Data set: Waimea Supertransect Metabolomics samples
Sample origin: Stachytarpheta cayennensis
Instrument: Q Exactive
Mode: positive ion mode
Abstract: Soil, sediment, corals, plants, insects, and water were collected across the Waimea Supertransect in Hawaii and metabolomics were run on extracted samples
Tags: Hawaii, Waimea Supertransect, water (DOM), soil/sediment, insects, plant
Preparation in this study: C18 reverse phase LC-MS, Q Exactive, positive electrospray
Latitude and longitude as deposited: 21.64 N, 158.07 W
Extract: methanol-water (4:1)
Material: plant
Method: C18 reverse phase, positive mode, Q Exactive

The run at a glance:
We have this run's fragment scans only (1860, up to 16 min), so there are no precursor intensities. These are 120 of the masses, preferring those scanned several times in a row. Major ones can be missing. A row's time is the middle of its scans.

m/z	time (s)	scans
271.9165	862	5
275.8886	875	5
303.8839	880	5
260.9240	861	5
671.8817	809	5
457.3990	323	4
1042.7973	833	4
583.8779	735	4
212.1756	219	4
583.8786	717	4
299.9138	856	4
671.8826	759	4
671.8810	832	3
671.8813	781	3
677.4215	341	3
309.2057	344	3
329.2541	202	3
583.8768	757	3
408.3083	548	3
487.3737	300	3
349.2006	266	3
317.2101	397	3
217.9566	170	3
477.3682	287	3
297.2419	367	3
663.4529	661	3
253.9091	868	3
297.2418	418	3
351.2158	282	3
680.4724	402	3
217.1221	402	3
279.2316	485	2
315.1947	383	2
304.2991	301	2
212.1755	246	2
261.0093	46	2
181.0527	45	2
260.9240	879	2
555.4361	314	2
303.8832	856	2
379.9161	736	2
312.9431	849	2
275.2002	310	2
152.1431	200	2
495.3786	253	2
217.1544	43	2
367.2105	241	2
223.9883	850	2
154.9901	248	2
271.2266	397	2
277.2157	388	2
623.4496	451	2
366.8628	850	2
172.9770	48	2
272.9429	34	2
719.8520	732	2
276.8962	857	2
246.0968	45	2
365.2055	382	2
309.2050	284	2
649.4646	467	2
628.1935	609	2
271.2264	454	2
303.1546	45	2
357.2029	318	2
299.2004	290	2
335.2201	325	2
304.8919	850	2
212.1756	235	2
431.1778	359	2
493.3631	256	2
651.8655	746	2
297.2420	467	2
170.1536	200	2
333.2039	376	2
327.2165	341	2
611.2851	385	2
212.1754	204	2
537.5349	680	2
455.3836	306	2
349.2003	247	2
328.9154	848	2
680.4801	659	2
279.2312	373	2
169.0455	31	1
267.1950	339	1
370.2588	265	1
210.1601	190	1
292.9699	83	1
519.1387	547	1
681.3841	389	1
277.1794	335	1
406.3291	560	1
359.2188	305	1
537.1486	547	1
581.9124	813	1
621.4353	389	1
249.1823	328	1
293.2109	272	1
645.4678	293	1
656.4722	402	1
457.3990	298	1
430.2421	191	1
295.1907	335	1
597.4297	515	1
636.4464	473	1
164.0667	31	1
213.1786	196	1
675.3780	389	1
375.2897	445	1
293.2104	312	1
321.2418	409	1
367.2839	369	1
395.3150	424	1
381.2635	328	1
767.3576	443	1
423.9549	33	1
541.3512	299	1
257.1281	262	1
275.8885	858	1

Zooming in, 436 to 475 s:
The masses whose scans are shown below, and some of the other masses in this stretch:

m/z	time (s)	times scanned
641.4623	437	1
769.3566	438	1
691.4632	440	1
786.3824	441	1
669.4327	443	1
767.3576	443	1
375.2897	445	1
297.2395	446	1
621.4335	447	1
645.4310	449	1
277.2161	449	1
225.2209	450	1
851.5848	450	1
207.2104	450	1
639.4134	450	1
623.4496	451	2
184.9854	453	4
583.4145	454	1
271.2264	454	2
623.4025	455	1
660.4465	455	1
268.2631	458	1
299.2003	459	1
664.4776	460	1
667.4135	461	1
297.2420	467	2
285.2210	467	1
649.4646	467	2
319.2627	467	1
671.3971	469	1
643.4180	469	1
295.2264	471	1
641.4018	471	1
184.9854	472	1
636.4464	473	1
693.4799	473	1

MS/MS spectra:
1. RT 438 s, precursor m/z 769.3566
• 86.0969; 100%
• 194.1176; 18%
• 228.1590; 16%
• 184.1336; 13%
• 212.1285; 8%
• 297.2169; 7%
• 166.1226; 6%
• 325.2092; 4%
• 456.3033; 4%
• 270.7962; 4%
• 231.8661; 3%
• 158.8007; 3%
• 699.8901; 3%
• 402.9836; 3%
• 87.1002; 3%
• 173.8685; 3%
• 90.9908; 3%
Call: Small ions: 166.1226 C10H16NO+, 86.0969 C5H12N+.

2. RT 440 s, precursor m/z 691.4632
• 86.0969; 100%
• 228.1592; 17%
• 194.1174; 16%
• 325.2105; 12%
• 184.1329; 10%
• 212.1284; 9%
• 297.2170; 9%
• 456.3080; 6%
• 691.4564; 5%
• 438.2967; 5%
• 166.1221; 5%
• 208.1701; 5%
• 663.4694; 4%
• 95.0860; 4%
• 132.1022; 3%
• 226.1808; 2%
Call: Fragments: 228.1592 C12H22NO3+, 194.1174 C11H16NO2+, 184.1329 C10H18NO2+, 86.0969 C5H12N+. Ion C37H63N4O8+, likely [M+H]+ of C37H62N4O8; structure open. Likely class: Peptidomimetics.

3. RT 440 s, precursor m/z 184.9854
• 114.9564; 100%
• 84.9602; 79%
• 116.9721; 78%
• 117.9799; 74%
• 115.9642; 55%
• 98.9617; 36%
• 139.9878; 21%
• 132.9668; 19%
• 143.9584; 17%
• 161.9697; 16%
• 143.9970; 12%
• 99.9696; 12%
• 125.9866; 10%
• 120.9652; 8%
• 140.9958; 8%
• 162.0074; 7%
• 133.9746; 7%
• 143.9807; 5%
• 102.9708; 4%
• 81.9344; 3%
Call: Likely inorganic or metal-containing ion.

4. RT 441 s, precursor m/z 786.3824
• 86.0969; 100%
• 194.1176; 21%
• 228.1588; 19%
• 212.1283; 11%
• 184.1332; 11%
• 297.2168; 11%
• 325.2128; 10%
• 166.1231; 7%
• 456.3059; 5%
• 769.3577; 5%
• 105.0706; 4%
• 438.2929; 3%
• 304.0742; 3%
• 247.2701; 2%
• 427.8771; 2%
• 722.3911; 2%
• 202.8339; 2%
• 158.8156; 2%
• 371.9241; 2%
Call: Small ions: 166.1231 C10H16NO+, 86.0969 C5H12N+.

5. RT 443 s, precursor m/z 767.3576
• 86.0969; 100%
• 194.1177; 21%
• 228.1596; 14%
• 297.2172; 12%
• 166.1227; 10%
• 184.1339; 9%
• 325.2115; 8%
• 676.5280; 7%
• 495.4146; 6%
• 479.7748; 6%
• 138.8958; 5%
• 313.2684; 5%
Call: Ion C37H60BrN4O8+, likely [M+H]+ of C37H59BrN4O8; structure open.
Structure candidates for C37H59BrN4O8 [M+H]+, most likely first:
  Odobromoamide, CCC(C)C1C(=O)OC(C(C)C)C(=O)N2CCCC2C(=O)N(C)C(C(C)C)C(=O)OC(CCCC#CBr)C(C)C(=O)NC(C(C)C)C(=O)N1C (39%)
  something else (61%)

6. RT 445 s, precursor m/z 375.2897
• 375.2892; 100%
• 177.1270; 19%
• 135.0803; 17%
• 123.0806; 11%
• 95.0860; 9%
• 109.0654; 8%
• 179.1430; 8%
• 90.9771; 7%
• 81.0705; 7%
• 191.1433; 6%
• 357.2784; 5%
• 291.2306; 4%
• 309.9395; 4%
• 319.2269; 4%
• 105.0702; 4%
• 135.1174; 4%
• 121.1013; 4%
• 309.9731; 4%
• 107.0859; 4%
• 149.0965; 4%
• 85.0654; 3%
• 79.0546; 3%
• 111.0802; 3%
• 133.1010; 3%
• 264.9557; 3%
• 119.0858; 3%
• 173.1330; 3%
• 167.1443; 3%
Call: Tentative composition C24H39O3+.

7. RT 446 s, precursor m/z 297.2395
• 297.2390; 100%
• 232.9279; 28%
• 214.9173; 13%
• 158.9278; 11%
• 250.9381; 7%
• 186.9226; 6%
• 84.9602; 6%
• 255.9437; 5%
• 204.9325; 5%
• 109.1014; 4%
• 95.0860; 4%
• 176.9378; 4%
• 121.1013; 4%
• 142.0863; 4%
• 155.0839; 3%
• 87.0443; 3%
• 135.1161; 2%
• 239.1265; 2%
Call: Likely inorganic or metal-containing ion.

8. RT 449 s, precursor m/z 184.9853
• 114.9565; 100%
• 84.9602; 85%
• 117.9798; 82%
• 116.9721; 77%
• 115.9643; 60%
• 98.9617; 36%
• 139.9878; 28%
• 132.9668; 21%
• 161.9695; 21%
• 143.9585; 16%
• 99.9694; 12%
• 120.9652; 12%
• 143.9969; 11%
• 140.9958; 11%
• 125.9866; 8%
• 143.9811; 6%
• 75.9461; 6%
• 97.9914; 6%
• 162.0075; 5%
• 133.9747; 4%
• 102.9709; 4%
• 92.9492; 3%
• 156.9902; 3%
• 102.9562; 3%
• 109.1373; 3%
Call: Likely inorganic or metal-containing ion.

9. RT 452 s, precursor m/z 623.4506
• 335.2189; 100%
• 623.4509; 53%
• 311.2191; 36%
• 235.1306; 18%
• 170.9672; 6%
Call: Tentative composition C36H63O8+. This ion alone may not settle the call.

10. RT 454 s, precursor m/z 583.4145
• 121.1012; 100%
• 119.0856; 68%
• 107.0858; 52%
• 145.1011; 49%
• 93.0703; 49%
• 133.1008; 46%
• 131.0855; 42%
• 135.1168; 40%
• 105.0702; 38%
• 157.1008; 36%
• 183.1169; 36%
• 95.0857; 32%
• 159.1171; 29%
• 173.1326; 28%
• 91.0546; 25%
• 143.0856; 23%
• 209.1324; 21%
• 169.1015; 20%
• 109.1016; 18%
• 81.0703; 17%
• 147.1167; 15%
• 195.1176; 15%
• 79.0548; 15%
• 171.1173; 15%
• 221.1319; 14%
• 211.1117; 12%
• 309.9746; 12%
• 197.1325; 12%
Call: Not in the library, but it fragments like Antheraxanthin (CC(C=CC=C(C)C=CC1=C(C)CC(O)CC1(C)C)=CC=CC=C(C)C=CC=C(C)C=CC12OC1(C)CC(O)CC2(C)C) offset by -2.0157 = -H2. That gives C40H54O3 ([M+H]+). Treat the relationship as a lead only.

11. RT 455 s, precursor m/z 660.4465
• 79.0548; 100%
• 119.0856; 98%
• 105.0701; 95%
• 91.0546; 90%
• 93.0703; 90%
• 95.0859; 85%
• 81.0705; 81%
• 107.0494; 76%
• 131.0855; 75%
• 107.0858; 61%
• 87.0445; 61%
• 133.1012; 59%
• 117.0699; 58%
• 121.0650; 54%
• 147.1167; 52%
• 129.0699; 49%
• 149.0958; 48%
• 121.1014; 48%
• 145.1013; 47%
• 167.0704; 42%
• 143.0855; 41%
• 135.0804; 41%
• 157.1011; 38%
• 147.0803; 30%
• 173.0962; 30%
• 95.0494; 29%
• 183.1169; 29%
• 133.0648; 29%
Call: Tentative composition C38H62NO8+.

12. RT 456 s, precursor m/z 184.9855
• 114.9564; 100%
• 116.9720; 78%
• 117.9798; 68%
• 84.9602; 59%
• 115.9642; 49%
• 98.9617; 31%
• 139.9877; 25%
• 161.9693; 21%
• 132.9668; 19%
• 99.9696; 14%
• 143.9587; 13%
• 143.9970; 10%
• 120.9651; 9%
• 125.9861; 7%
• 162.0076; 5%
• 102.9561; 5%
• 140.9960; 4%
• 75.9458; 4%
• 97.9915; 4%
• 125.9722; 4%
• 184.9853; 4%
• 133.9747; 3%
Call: Likely inorganic or metal-containing ion.

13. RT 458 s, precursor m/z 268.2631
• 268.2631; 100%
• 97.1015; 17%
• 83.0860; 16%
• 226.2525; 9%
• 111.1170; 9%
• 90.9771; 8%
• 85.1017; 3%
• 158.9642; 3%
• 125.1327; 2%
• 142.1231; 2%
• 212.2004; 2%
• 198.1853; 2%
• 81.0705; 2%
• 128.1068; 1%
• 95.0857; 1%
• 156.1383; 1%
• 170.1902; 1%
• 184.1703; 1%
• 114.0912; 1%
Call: Assigned product ions: 226.2525 C15H32N+, 125.1327 C9H17+, 111.1170 C8H15+, 97.1015 C7H13+, 85.1017 C6H13+, 83.0860 C6H11+. Ion C17H34NO+, likely [M+H]+ of C17H33NO; structure open.

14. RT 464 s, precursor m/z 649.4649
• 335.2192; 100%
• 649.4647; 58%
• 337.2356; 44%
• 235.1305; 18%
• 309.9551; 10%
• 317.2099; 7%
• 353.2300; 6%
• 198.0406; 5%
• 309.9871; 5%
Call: Tentative composition C36H66NaO8+.

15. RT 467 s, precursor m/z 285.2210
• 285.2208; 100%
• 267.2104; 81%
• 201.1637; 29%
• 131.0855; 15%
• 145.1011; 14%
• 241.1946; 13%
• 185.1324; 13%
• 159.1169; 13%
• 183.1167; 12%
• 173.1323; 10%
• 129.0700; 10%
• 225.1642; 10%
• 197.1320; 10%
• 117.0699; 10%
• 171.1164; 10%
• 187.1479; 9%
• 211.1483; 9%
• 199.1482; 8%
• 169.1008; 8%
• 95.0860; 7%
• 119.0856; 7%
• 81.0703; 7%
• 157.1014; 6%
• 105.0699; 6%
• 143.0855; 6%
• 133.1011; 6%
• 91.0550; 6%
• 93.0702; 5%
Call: Composition C20H29O+; not identified further. Likely class: Fatty Acyls.

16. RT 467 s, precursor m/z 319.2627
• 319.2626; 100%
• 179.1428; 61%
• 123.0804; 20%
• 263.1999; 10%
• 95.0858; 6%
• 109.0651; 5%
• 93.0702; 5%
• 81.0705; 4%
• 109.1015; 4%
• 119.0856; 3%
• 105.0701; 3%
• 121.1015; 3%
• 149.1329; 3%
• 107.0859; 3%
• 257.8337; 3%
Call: Tentative composition C21H35O2+.
Structure candidates for C21H36O3 [M+H-H2O]+, most likely first:
  10-(3,4-dimethyl-5-pentylfuran-2-yl)-decanoic acid, CCCCCc1oc(CCCCCCCCCC(=O)O)c(C)c1C (26%)
  3-Methyl-5-pentyl-2-furanundecanoic acid, CCCCCc1cc(C)c(CCCCCCCCCCC(=O)O)o1 (5%)
  something else (69%)

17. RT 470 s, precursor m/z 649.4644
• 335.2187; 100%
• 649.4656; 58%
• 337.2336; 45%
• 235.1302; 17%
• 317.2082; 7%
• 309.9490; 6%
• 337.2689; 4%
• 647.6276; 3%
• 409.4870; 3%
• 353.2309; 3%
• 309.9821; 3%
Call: Tentative composition C36H66NaO8+.

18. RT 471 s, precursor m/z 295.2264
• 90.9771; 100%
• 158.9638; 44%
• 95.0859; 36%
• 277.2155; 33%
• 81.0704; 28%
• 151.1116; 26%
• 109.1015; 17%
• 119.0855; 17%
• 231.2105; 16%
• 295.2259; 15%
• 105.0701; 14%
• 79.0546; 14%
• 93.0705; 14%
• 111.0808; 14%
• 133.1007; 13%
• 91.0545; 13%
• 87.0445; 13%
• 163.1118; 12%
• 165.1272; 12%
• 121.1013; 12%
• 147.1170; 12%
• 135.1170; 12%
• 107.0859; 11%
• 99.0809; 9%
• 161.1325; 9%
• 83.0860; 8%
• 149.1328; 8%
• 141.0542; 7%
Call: Losses from the precursor: H2O to 277.2155, CH2O2 + H2O to 231.2105. Fragments: 277.2155 C18H29O2+, 95.0859 C7H11+, 81.0704 C6H9+. Ion C18H31O3+, likely [M+H]+ of C18H30O3; structure open.

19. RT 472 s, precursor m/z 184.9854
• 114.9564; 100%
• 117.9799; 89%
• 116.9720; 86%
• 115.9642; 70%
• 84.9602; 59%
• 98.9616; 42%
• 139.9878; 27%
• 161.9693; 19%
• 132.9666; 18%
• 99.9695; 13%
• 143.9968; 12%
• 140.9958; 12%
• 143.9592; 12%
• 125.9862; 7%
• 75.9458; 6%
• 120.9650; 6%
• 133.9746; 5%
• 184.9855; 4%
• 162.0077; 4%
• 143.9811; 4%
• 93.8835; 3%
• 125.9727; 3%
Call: Likely inorganic or metal-containing ion.

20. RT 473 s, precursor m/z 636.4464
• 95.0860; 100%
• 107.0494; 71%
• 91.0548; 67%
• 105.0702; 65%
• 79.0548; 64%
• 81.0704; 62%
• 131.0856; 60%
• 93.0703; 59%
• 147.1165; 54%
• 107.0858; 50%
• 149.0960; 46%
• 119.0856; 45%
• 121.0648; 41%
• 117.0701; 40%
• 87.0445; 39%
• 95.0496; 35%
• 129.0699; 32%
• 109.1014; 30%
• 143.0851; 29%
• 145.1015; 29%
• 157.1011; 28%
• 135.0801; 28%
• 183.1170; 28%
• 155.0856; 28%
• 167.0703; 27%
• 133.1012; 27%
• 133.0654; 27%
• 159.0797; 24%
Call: Tentative composition C36H62NO8+. This ion alone may not settle the call.

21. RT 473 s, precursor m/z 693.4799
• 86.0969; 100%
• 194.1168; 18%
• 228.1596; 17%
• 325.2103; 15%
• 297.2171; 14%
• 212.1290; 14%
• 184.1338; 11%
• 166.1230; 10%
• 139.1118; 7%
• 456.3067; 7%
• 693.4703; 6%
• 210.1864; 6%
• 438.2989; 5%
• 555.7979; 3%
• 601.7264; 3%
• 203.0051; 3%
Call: Peaks explained: 297.2171 C16H29N2O3+, 228.1596 C12H22NO3+, 212.1290 C11H18NO3+, 184.1338 C10H18NO2+, 166.1230 C10H16NO+, 86.0969 C5H12N+. [M+H]+ of C37H64N4O8; a weak lead is Veraguamide I, (rel)-, CCCCCC1OC(=O)C(C(C)C)N(C)C(=O)C2CCCN2C(=O)C(C(C)CC)OC(=O)C(C(C)C)N(C)C(=O)C(C(C)C)N=C(O)C1C or something close to it.

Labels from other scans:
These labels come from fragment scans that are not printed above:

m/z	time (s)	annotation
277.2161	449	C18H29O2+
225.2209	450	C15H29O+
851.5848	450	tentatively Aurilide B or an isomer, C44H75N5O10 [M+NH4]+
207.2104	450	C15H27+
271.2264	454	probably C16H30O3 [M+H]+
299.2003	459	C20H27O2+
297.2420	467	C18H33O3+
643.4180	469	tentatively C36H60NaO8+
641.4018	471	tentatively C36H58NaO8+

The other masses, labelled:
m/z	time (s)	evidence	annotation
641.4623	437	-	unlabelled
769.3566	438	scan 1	unlabelled
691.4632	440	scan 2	probably C37H62N4O8 [M+H]+
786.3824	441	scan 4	unlabelled
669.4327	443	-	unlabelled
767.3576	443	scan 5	probably C37H59BrN4O8 [M+H]+
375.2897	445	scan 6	tentatively C24H39O3+
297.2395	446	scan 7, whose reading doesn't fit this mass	unlabelled
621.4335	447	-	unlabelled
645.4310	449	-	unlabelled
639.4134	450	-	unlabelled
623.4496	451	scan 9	tentatively C36H63O8+
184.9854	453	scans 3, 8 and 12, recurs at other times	probably an inorganic or metal-containing ion (perhaps background, or a peak's tail)
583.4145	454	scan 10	probably C40H54O3 [M+H]+
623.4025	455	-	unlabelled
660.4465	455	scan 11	tentatively C38H62NO8+
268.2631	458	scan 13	probably C17H33NO [M+H]+
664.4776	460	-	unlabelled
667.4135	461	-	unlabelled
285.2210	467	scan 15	C20H29O+
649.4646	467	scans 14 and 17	tentatively C36H66NaO8+
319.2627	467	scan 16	tentatively C21H35O2+
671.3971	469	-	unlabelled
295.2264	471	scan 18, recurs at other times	probably C18H30O3 [M+H]+ (perhaps background, or a peak's tail)
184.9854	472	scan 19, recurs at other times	probably an inorganic or metal-containing ion (perhaps background, or a peak's tail)
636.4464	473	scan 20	tentatively C36H62NO8+
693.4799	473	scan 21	tentatively Veraguamide I, (rel)- or an isomer, C37H64N4O8 [M+H]+